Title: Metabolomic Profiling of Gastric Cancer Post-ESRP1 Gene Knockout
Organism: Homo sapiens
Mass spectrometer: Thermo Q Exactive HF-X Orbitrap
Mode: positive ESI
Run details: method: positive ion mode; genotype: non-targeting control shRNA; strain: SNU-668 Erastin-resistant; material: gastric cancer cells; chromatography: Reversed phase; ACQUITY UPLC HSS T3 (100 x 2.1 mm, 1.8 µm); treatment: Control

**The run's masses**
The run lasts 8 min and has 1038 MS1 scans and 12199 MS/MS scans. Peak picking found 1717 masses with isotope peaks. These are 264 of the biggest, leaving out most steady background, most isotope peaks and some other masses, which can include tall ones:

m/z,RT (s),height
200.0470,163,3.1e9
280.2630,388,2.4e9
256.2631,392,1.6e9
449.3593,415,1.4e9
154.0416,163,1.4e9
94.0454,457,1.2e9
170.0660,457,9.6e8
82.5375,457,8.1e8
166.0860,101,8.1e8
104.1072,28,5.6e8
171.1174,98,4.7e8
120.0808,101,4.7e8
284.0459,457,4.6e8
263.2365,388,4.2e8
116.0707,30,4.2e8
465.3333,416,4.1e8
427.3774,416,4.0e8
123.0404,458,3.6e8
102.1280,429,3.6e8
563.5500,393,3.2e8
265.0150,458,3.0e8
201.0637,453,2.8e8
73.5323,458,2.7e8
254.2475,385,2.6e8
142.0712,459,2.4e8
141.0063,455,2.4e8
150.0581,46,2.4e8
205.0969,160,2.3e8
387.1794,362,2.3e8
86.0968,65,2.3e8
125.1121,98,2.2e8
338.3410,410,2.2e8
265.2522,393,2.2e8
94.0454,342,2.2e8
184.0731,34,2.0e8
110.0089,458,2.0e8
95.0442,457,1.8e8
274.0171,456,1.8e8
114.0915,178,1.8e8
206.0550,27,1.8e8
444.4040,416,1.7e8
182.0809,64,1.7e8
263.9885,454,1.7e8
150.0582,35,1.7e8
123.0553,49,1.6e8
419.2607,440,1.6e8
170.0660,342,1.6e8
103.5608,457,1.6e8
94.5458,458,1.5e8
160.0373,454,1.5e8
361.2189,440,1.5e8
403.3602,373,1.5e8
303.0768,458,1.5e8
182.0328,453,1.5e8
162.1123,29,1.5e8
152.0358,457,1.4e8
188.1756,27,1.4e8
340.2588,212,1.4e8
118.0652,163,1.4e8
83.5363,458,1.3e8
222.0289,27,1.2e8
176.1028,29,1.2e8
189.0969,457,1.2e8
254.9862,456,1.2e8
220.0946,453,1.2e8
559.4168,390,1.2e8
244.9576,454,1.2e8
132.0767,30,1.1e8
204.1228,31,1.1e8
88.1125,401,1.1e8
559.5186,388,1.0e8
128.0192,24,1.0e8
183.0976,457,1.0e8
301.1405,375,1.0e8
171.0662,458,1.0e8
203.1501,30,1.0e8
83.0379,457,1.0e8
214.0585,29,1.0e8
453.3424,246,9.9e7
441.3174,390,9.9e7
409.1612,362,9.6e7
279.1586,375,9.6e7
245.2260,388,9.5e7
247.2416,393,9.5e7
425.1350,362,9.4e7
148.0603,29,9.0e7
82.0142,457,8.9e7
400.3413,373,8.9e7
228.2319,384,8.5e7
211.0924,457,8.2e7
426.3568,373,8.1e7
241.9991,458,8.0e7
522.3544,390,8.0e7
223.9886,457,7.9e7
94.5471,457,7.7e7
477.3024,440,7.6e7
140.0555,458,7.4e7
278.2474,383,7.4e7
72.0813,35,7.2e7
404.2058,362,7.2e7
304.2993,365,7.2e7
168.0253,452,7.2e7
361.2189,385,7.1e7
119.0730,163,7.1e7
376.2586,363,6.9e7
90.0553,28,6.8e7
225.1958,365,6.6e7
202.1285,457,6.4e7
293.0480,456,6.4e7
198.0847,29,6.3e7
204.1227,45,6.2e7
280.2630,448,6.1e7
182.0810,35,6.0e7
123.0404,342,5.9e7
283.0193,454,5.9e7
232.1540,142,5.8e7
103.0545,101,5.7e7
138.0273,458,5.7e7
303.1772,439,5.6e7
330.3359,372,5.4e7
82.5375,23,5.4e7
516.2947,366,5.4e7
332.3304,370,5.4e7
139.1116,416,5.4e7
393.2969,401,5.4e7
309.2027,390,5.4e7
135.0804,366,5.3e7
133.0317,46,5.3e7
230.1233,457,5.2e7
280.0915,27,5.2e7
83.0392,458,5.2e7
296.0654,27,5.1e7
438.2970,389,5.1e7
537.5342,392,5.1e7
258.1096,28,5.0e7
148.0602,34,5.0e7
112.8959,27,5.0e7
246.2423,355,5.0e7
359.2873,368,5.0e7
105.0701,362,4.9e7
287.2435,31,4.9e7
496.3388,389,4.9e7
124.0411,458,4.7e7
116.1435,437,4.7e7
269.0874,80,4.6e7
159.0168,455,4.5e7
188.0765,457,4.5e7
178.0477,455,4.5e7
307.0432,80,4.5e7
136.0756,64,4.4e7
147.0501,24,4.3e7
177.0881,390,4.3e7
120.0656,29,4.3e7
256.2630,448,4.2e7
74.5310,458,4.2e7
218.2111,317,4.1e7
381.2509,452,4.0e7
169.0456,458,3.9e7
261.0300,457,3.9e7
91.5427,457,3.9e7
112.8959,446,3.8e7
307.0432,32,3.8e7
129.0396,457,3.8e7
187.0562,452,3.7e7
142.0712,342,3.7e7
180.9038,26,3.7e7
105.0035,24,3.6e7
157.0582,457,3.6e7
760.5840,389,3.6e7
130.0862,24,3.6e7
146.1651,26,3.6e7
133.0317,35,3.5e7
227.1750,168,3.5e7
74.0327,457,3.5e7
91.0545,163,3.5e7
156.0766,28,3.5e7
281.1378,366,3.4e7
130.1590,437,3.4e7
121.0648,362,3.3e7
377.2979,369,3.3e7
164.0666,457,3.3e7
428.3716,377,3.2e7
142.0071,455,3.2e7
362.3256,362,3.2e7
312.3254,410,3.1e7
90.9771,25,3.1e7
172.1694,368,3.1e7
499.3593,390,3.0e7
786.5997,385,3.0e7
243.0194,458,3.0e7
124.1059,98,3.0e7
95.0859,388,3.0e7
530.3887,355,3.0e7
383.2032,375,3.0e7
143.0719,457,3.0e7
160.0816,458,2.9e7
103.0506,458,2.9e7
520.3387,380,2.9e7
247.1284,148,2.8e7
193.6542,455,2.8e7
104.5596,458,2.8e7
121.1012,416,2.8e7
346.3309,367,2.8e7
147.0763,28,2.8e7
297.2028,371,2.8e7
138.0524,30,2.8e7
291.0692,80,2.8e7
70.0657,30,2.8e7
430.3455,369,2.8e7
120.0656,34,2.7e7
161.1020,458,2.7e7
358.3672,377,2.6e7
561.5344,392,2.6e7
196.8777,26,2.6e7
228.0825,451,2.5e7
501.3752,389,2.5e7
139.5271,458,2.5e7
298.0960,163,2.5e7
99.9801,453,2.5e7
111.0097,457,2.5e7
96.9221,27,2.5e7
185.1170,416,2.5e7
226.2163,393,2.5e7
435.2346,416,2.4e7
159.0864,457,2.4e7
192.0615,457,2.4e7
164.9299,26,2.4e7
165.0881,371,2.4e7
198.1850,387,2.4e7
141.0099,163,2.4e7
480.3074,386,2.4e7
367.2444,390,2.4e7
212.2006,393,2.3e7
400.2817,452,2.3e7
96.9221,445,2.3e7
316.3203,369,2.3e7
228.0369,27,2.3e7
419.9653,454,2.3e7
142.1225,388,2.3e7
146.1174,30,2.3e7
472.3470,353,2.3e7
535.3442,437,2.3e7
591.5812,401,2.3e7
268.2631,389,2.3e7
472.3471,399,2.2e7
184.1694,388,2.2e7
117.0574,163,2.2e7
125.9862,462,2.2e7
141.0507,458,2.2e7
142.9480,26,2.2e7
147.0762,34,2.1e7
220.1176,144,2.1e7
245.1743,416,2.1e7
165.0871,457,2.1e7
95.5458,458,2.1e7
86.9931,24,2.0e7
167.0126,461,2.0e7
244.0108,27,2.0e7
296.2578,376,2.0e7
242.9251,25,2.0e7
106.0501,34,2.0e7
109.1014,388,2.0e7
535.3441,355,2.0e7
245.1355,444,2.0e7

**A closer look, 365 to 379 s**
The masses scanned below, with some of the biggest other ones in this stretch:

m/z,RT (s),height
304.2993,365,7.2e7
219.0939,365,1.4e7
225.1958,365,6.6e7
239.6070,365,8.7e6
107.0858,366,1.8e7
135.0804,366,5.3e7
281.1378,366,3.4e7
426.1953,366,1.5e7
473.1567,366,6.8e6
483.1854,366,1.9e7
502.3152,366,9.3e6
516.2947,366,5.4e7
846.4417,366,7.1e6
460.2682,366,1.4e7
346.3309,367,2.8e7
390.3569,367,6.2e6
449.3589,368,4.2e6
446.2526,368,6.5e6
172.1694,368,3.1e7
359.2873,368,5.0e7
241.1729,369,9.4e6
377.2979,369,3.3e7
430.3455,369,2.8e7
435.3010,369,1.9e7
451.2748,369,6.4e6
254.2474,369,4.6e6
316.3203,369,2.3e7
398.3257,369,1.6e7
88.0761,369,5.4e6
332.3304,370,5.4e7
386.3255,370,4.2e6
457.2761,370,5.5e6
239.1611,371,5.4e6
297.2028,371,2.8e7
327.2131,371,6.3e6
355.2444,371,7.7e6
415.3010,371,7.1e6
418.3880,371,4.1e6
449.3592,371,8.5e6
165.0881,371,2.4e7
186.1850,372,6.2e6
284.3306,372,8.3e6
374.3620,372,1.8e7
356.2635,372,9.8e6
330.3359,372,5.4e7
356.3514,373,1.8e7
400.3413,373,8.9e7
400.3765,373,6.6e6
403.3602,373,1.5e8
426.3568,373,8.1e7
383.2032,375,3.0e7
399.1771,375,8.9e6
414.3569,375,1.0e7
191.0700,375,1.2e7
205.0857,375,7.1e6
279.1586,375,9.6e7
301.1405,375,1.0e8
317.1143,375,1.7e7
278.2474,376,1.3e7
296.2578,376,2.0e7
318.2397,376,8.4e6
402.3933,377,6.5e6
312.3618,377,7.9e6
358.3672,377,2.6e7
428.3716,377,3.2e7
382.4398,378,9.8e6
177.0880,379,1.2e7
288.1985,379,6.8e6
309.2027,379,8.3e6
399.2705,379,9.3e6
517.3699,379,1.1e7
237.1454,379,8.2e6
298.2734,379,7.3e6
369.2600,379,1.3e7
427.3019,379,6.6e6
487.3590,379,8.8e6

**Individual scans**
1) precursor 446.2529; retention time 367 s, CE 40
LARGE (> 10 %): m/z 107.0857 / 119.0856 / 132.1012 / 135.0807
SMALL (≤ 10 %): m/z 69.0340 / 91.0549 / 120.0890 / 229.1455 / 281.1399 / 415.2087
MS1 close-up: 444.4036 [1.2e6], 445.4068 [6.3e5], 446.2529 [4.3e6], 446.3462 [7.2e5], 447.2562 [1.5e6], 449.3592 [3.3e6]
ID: Likely formula C25H32O6 ([M+NH4]+, ion C25H36NO6+). Confidence 0.88.
Candidates for C25H32O6 [M+NH4]+, with the chance of each:
- Cc1ccc(C2OC(C(O)CO)C3OC(c4ccc(C)c(C)c4)OC(C)C3O2)cc1C (0.13)
- Cc1ccc(C2OC3COC(c4ccc(C(C)C)cc4)OC3C(C(O)CO)O2)cc1C (0.09)
- Cc1ccc(C2OCC3OC(c4ccc(C(C)C)cc4)OC(C(O)CO)C3O2)cc1C (0.05)
- not listed (0.73)
Annotated peaks:
- 69.0340 C4H5O+
- 91.0549 C7H7+
- 107.0857 C8H11+
- 119.0856 C9H11+
- 135.0807 C9H11O+

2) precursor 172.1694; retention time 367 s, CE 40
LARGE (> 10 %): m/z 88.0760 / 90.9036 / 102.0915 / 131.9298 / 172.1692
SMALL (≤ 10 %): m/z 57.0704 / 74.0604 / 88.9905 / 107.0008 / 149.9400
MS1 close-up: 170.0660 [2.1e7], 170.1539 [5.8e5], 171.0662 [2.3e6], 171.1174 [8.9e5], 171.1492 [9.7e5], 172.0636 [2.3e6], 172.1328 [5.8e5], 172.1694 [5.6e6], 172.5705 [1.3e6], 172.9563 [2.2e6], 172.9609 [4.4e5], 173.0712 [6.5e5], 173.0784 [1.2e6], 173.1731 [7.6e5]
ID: Likely formula C10H21NO ([M+H]+, ion C10H22NO+). The spectrum may be mixed.

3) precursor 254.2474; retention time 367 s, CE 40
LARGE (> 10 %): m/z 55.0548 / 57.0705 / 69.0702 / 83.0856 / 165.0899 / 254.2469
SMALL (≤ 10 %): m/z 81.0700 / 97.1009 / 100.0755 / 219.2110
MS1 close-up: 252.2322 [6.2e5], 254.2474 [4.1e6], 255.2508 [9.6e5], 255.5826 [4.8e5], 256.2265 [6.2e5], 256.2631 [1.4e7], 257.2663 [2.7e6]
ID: The ion is C16H32NO+. Possibly formed in the source. Confidence 1.00.
Annotated peaks:
- 55.0548 C4H7+
- 57.0705 C4H9+
- 69.0702 C5H9+
- 81.0700 C6H9+
- 83.0856 C6H11+
- 97.1009 C7H13+
- 100.0755 C5H10NO+
- 219.2110 C16H27+ loss of H2O + NH3
- 254.2469 C16H32NO+ (precursor)

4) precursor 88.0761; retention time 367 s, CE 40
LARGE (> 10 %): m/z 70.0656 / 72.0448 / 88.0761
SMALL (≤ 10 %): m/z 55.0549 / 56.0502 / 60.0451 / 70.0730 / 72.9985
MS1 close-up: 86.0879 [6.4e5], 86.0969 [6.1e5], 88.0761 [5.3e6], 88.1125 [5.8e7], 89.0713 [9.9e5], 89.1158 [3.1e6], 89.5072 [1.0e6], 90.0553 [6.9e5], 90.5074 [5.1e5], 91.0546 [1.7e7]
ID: The ion is C4H10NO+. Confidence 0.92.
Candidates for C4H9NO [M+H]+, with the chance of each:
- Isobutyramide, CC(C)C(N)=O (0.34)
- Dimethylacetamide, CC(=O)N(C)C (0.17)
- Butyramide, CCCC(N)=O (0.13)
- 2-amino-2-methylcyclopropan-1-ol, CC1(N)CC1O (0.04)
- butanal oxime, CCCC=NO (0.04)
- not listed (0.28)
Annotated peaks:
- 56.0502 C3H6N+ loss of CH4O
- 60.0451 C2H6NO+ loss of C2H4
- 70.0656 C4H8N+ loss of H2O
- 72.0448 C3H6NO+ loss of CH4
- 88.0761 C4H10NO+ (precursor)

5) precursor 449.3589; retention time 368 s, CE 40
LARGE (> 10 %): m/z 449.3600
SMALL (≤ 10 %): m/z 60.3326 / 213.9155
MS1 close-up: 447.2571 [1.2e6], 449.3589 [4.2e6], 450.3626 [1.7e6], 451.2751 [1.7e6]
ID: The ion is C26H50NaO4+. Another ion of the same compound would help confirm this.

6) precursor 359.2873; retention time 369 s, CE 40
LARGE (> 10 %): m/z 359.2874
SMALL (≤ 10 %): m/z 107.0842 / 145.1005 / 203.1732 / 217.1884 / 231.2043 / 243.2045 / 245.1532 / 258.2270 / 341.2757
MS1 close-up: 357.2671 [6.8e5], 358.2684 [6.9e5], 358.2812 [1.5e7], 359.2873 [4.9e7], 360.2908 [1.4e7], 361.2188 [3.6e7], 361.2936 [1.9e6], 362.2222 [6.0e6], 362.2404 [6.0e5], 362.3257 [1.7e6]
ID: No confident formula. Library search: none.

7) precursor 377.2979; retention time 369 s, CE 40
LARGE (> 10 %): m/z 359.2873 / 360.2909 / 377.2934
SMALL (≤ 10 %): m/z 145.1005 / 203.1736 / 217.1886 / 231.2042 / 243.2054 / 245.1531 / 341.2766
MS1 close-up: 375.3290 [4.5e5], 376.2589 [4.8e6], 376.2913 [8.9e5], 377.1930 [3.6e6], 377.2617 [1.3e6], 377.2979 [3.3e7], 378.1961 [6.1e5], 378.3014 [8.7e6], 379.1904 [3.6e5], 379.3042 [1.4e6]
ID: Mass differences fit H2O to 359.2873. No confident formula. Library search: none.

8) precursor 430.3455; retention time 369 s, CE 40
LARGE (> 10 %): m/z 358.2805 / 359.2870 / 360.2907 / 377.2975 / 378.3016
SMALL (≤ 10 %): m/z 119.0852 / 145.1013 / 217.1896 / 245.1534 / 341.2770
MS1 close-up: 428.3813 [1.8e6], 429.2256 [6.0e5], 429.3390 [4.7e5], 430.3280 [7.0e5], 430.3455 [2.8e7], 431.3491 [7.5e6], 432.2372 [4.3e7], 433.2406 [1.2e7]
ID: By mass alone: 145.1013 C11H13+, 119.0852 C9H11+. No confident formula. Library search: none.

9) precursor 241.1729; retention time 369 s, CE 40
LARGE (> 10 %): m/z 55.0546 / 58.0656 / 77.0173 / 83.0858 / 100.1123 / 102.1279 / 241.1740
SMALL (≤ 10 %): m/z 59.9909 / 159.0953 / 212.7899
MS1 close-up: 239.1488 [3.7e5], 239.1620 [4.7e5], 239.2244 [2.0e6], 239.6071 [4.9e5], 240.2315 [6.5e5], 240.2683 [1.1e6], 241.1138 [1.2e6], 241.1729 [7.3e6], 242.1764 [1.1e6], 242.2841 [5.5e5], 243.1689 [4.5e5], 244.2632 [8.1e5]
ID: Likely N,N'-Dicyclohexylthiourea, S=C(NC1CCCCC1)NC1CCCCC1 (C13H24N2S, [M+H]+). Confidence 0.88.
Candidates for C13H24N2S [M+H]+, with the chance of each:
- N,N'-Dicyclohexylthiourea, S=C(NC1CCCCC1)NC1CCCCC1 (0.88)
- not listed (0.12)
Annotated peaks:
- 55.0546 C4H7+
- 58.0656 C3H8N+
- 59.9909 CH2NS+
- 83.0858 C6H11+ (*C1CCCCC1)
- 100.1123 C6H14N+ (*NC1CCCCC1)
- 102.1279 C6H16N+
- 159.0953 C7H15N2S+ (*NC(=S)NC1CCCCC1)
- 241.1740 C13H25N2S+ (precursor)

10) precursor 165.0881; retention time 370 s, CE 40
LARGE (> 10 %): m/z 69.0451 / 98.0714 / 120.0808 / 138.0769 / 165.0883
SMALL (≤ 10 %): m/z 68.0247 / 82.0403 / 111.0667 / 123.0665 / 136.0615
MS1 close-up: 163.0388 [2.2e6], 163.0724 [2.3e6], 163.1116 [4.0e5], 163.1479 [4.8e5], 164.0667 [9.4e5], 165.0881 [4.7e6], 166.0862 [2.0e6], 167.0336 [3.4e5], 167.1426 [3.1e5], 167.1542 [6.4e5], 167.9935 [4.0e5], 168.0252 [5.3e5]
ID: Ion formula probably C6H9N6+. The call may need more than this one scan. Confidence 0.83.
Annotated peaks:
- 69.0451 C3H5N2+ loss of C3H4N4
- 82.0403 C3H4N3+ loss of C3H5N3
- 98.0714 C4H8N3+ loss of C2HN3
- 111.0667 C4H7N4+ loss of C2H2N2
- 123.0665 C5H7N4+ loss of CH2N2
- 136.0615 C5H6N5+ loss of CH3N
- 138.0769 C5H8N5+ loss of HCN
- 165.0883 C6H9N6+ (precursor)

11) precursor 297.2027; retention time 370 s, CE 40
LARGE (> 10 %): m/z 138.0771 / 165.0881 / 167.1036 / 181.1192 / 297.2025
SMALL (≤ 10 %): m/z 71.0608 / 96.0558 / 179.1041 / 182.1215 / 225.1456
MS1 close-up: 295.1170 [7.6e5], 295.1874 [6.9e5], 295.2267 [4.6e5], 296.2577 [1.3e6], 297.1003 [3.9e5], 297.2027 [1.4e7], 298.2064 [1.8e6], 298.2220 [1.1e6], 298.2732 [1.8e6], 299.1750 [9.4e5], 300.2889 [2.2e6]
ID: By mass alone: 138.0771 C5H8N5+. Ranked ion formulas (unconfirmed): C13H25N6O2+ 0.40. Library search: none.

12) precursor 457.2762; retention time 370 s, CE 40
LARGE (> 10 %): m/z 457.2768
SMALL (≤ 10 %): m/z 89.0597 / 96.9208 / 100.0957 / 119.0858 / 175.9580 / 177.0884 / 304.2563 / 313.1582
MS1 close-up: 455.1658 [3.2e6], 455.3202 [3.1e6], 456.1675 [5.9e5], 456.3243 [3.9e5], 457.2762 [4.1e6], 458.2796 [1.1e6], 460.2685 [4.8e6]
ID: By mass alone: 119.0858 C9H11+, 89.0597 C4H9O2+. Commonly read as 89.0597 (polyethylene glycol unit), though other structures fit. No confident formula. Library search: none.

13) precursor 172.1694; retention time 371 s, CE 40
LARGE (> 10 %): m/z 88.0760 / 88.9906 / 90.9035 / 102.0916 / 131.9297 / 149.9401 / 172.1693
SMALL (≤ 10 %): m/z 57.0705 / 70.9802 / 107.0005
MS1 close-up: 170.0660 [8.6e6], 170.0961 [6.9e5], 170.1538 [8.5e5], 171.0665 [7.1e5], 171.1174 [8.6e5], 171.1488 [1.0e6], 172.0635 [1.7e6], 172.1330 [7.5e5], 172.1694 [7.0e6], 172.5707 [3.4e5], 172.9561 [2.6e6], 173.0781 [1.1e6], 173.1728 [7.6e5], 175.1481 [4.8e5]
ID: Ion formula probably C10H22NO+.

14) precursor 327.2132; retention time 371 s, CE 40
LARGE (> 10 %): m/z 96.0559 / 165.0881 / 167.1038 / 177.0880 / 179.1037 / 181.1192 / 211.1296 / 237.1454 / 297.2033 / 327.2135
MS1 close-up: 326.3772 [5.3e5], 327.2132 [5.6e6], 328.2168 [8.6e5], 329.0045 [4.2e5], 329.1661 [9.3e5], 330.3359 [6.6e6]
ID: Mass differences fit CH2O to 297.2033. By mass alone: 96.0559 C4H6N3+. Ranked ion formulas (unconfirmed): C14H27N6O3+ 0.43. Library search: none.

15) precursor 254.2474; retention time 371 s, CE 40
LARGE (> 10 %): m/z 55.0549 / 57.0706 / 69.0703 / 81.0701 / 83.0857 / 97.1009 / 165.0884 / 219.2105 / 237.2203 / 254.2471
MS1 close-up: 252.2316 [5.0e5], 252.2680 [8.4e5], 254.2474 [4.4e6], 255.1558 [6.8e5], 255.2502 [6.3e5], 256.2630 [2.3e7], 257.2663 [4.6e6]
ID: The ion is C16H32NO+. Possibly formed in the source. Confidence 1.00.
Annotated peaks:
- 55.0549 C4H7+
- 57.0706 C4H9+
- 69.0703 C5H9+
- 81.0701 C6H9+
- 83.0857 C6H11+
- 97.1009 C7H13+
- 219.2105 C16H27+ loss of H2O + NH3
- 254.2471 C16H32NO+ (precursor)

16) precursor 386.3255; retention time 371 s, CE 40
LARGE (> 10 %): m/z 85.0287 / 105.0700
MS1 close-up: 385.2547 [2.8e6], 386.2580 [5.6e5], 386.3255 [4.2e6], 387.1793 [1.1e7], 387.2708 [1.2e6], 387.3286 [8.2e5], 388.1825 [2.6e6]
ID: Ion formula probably C22H44NO4+. The call may need more than this one scan. Confidence 0.58.
Annotated peaks:
- 85.0287 C4H5O2+
- 105.0700 C8H9+

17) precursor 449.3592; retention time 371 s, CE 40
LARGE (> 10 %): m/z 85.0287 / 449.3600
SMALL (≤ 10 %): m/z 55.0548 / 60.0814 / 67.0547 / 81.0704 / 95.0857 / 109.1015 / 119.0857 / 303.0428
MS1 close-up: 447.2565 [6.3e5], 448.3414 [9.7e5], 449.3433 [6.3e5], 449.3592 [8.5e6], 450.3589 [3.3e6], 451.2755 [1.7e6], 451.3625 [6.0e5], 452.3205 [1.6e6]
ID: Ion formula probably C26H50NaO4+. Another ion of the same compound would help confirm this. Confidence 0.83.
Annotated peaks:
- 55.0548 C4H7+
- 67.0547 C5H7+
- 81.0704 C6H9+
- 85.0287 C4H5O2+
- 95.0857 C7H11+
- 109.1015 C8H13+
- 119.0857 C9H11+
- 449.3600 C26H50NaO4+ (precursor)

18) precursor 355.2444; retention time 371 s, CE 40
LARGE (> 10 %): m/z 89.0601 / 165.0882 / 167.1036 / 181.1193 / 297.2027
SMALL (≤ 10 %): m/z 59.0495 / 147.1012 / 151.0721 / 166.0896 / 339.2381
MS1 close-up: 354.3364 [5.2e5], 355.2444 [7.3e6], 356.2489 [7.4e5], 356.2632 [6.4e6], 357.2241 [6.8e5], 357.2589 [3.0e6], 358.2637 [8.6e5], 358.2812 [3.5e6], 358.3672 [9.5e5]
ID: By mass alone: 147.1012 C7H15O3+, 89.0601 C4H9O2+. Commonly read as 89.0601 (polyethylene glycol unit), though other structures fit. No confident formula. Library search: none.

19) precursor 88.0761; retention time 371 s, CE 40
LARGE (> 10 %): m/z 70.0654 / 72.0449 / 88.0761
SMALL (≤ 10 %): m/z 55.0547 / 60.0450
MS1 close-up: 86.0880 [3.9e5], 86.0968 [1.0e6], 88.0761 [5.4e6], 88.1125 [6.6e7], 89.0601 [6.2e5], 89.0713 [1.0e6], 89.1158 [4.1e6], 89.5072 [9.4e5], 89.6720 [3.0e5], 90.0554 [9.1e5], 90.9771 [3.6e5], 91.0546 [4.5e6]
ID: Likely formula C4H9NO ([M+H]+, ion C4H10NO+). Confidence 0.75. The spectrum may be mixed.
Candidates for C4H9NO [M+H]+, with the chance of each:
- Dimethylacetamide, CC(=O)N(C)C (0.34)
- Butyramide, CCCC(N)=O (0.14)
- Isobutyramide, CC(C)C(N)=O (0.11)
- 3-aminobut-3-en-1-ol, C=C(N)CCO (0.04)
- 3-iminobutan-1-ol, CC(=N)CCO (0.04)
- not listed (0.33)
Annotated peaks:
- 60.0450 C2H6NO+ loss of C2H4
- 70.0654 C4H8N+ loss of H2O
- 72.0449 C3H6NO+ loss of CH4
- 88.0761 C4H10NO+ (precursor)

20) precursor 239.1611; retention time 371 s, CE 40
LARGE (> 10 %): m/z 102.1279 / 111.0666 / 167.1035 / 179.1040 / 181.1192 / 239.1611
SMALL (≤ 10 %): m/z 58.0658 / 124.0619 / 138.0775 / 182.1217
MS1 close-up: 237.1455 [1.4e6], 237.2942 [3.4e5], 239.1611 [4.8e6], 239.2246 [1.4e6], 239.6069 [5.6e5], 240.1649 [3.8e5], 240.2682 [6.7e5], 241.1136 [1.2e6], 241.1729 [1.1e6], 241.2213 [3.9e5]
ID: By mass alone: 138.0775 C5H8N5+, 111.0666 C4H7N4+, 102.1279 C6H16N+. No confident formula. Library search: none.

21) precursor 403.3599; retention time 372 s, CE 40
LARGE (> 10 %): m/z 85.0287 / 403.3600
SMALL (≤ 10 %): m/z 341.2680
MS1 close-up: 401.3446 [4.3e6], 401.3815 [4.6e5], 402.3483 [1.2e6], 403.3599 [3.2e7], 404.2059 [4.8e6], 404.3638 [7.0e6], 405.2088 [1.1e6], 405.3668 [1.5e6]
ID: By mass alone: 85.0287 C4H5O2+. Ranked ion formulas (unconfirmed): C24H51O2S+ 0.12. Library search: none.

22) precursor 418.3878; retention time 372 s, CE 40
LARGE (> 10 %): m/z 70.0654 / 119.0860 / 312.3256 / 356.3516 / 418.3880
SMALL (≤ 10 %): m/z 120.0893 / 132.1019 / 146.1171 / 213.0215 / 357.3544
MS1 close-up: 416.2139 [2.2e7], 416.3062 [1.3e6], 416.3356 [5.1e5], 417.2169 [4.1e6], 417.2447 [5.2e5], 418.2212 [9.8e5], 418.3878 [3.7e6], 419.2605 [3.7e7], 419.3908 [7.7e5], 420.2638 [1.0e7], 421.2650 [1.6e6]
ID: Ranked ion formulas (unconfirmed): C24H52NO4+ 0.83. Under C24H52NO4+: assigned product ions: 356.3516 C22H46NO2+, 312.3256 C20H42NO+, 119.0860 C9H11+. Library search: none.

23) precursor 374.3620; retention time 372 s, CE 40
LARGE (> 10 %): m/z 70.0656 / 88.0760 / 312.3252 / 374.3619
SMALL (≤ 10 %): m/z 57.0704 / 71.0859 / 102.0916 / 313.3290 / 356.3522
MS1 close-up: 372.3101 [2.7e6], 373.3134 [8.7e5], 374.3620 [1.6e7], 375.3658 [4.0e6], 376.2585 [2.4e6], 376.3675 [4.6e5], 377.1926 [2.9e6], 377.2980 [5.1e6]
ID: Tentatively 2-[hexadecyl-[2-(2-hydroxyethoxy)ethyl]amino]ethanol, CCCCCCCCCCCCCCCCN(CCO)CCOCCO or a related isomer (C22H47NO3, [M+H]+). Confidence 0.62.
Annotated peaks:
- 57.0704 C4H9+
- 70.0656 C4H8N+
- 71.0859 C5H11+
- 88.0760 C4H10NO+
- 102.0916 C5H12NO+
- 312.3252 C20H42NO+ loss of C2H6O2
- 356.3522 C22H46NO2+ loss of H2O
- 374.3619 C22H48NO3+ (precursor)

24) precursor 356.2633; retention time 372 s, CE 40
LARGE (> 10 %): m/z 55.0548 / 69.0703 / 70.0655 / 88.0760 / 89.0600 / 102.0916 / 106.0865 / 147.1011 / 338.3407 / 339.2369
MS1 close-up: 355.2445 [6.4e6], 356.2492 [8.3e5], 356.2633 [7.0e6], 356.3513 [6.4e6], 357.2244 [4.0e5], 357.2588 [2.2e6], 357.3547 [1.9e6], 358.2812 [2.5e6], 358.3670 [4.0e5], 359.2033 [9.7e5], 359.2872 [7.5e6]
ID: Ion formula probably C16H38NO7+. Confidence 0.53. The spectrum may be mixed.
Annotated peaks:
- 55.0548 C4H7+
- 69.0703 C5H9+
- 89.0600 C4H9O2+
- 147.1011 C7H15O3+
- 339.2369 C16H35O7+ loss of NH3

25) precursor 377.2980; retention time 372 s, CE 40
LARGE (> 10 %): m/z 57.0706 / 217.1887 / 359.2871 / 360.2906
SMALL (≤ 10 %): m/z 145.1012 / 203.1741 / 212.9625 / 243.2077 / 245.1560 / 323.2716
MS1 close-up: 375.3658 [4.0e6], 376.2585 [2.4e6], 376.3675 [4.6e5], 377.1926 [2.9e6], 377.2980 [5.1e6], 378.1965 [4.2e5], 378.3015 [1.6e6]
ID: Mass differences fit H2O to 359.2871. By mass alone: 145.1012 C11H13+. No confident formula. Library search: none.

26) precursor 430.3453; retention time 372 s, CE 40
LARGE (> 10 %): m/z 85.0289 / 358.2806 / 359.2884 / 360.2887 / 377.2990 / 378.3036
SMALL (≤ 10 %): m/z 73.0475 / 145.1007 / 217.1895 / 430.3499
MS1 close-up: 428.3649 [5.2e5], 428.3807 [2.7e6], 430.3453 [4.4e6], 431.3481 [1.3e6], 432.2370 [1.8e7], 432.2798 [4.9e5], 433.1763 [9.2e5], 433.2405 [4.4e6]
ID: By mass alone: 85.0289 C4H5O2+. No confident formula. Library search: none.

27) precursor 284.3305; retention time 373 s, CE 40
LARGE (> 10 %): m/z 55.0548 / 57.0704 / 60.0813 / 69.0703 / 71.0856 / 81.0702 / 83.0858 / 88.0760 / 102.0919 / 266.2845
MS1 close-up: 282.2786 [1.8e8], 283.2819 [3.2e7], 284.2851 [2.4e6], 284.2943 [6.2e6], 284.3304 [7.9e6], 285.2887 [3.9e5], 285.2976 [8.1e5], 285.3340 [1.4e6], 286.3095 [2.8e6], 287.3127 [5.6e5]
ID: By mass alone: 83.0858 C6H11+, 81.0702 C6H9+, 71.0856 C5H11+, 69.0703 C5H9+, 60.0813 C3H10N+, 57.0704 C4H9+. No confident formula. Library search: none. The spectrum may be mixed.

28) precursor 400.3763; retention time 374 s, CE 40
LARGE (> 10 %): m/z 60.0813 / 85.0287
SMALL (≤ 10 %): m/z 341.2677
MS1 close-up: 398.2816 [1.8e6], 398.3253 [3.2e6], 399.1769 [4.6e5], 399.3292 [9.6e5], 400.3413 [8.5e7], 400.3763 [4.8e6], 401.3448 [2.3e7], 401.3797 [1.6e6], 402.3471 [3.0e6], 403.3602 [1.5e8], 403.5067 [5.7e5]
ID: By mass alone: 85.0287 C4H5O2+, 60.0813 C3H10N+. Commonly read as 85.0287 (the acylcarnitine marker), though other structures fit. No confident formula. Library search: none. The spectrum may be mixed.

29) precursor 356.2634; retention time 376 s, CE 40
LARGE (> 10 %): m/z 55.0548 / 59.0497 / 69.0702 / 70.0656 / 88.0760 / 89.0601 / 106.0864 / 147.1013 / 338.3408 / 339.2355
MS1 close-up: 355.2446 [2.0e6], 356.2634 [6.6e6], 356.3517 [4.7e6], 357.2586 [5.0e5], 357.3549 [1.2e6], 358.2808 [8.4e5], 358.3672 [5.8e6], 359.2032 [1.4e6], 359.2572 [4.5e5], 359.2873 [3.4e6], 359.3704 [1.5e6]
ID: Ion formula probably C16H38NO7+. Confidence 0.87.
Annotated peaks:
- 55.0548 C4H7+
- 59.0497 C3H7O+
- 69.0702 C5H9+
- 89.0601 C4H9O2+
- 147.1013 C7H15O3+

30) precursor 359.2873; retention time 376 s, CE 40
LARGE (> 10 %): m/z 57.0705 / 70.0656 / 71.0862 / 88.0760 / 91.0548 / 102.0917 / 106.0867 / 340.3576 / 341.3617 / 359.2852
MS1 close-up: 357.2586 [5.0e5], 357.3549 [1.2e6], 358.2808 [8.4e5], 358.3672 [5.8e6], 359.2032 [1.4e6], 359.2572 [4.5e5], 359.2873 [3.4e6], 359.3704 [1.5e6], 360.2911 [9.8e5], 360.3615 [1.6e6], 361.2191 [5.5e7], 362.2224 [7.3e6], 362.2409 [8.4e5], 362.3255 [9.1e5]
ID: By mass alone: 106.0867 C4H12NO2+, 102.0917 C5H12NO+, 91.0548 C7H7+, 88.0760 C4H10NO+, 70.0656 C4H8N+. Commonly read as 91.0548 (benzyl or tropylium), 70.0656 (proline immonium), though other structures fit. No confident formula. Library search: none.

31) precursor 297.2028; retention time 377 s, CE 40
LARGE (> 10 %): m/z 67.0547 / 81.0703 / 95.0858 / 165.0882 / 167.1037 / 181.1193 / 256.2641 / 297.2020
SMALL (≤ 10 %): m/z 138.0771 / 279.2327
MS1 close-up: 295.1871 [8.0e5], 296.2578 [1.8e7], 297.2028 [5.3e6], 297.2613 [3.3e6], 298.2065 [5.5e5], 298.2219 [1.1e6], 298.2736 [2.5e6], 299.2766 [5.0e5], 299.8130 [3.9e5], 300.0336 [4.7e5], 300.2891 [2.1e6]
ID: By mass alone: 138.0771 C5H8N5+, 95.0858 C7H11+, 81.0703 C6H9+, 67.0547 C5H7+. Ranked ion formulas (unconfirmed): C13H25N6O2+ 0.42. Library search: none.

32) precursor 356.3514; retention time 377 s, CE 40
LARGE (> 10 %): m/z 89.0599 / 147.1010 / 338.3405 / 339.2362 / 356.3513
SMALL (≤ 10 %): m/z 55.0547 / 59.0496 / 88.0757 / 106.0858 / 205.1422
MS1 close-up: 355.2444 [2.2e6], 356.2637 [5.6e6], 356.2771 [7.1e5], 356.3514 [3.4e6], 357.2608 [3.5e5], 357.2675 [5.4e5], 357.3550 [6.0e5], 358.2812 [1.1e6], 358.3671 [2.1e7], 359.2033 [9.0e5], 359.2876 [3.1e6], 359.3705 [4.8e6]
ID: Ion formula probably C22H46NO2+. Confidence 0.71. The spectrum may be mixed.
Annotated peaks:
- 55.0547 C4H7+
- 59.0496 C3H7O+
- 88.0757 C4H10NO+
- 106.0858 C4H12NO2+
- 356.3513 C22H46NO2+ (precursor)

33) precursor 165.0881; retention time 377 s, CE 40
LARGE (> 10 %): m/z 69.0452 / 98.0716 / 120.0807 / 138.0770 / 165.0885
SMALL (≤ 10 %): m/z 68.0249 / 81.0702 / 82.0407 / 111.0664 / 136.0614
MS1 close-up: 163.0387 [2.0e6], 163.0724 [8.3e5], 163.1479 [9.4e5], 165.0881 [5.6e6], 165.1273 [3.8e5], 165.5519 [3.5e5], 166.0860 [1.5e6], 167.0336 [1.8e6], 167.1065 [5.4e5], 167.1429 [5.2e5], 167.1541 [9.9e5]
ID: Ion formula probably C6H9N6+. The call may need more than this one scan. Confidence 0.83.
Annotated peaks:
- 69.0452 C3H5N2+ loss of C3H4N4
- 82.0407 C3H4N3+ loss of C3H5N3
- 98.0716 C4H8N3+ loss of C2HN3
- 111.0664 C4H7N4+ loss of C2H2N2
- 136.0614 C5H6N5+ loss of CH3N
- 138.0770 C5H8N5+ loss of HCN
- 165.0885 C6H9N6+ (precursor)

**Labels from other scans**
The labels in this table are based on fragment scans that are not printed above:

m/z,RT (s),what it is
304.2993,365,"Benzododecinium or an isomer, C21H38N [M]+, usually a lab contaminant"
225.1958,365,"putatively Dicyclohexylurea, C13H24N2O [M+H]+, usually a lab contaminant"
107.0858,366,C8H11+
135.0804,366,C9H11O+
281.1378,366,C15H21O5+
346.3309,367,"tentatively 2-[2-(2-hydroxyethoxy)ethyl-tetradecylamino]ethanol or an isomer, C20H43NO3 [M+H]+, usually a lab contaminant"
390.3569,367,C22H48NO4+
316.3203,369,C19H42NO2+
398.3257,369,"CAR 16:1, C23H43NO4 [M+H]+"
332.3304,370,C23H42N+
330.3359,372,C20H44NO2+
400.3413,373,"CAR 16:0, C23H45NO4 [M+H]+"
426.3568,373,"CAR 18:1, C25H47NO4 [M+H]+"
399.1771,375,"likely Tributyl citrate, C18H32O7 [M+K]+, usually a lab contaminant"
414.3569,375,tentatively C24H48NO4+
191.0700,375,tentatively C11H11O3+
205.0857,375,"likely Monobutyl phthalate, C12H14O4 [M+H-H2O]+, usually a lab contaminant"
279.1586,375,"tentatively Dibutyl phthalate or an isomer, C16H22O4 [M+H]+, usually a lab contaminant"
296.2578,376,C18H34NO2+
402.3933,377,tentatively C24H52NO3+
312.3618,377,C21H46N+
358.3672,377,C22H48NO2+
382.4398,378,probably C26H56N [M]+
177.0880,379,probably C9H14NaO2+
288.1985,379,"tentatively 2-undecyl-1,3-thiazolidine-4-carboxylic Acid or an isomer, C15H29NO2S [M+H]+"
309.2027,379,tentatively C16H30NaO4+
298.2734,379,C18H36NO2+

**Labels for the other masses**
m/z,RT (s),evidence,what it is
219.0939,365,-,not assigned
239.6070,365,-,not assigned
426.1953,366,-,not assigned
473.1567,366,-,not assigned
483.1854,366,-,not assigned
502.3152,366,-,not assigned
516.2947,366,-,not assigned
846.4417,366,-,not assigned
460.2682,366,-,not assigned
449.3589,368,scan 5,probably C26H50NaO4+
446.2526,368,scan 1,probably C25H32O6 [M+NH4]+
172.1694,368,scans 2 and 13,probably C10H21NO [M+H]+ (the spectrum may be mixed)
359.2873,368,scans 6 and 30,not assigned
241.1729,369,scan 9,"likely N,N'-Dicyclohexylthiourea, C13H24N2S [M+H]+, usually a lab contaminant"
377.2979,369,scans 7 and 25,not assigned
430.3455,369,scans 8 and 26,not assigned
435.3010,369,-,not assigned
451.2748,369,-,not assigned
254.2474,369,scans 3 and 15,C16H32NO+
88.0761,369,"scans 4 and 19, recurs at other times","probably C4H9NO [M+H]+ (the spectrum may be mixed) (perhaps background, or a peak's tail)"
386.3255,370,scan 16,tentatively C22H44NO4+
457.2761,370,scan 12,not assigned
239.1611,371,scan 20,not assigned
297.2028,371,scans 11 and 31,not assigned
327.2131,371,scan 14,not assigned
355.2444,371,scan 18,not assigned
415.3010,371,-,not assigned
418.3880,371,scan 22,not assigned
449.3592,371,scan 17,tentatively C26H50NaO4+
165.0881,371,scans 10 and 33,tentatively C6H9N6+
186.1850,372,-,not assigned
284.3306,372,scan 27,not assigned
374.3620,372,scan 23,"tentatively 2-[hexadecyl-[2-(2-hydroxyethoxy)ethyl]amino]ethanol or an isomer, C22H47NO3 [M+H]+, usually a lab contaminant"
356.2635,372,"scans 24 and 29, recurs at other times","tentatively C16H38NO7+ (the spectrum may be mixed) (perhaps background, or a peak's tail)"
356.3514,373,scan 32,tentatively C22H46NO2+ (the spectrum may be mixed)
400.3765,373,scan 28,not assigned
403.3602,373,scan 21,not assigned
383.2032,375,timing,"probably [M+Na]+ of the molecule that gives 399.1771 (likely Tributyl citrate), usually a lab contaminant"
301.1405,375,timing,"probably [M+Na]+ of the molecule that gives 279.1586 (tentatively Dibutyl phthalate or an isomer), usually a lab contaminant"
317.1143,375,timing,"probably [M+K]+ of the molecule that gives 279.1586 (tentatively Dibutyl phthalate or an isomer), usually a lab contaminant"
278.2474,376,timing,probably [M+H-H2O]+ of the molecule that gives 296.2578 (C18H33NO2)
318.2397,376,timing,probably [M+Na]+ of the molecule that gives 296.2578 (C18H33NO2)
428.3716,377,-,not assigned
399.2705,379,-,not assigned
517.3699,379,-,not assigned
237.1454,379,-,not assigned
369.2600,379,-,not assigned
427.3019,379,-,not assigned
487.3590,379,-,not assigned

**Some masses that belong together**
- At 375 s, 2 masses probably come from one molecule, likely Tributyl citrate (C18H32O7), usually a lab contaminant: 399.1771 [M+K]+ and 383.2032 [M+Na]+.
- At 375 s, 3 masses probably come from one molecule, tentatively Dibutyl phthalate or an isomer (C16H22O4), usually a lab contaminant: 279.1586 [M+H]+, 301.1405 [M+Na]+ and 317.1143 [M+K]+.
- At 376 s, 3 masses probably come from one molecule, C18H33NO2: 296.2578 [M+H]+, 318.2397 [M+Na]+ and 278.2474 [M+H-H2O]+.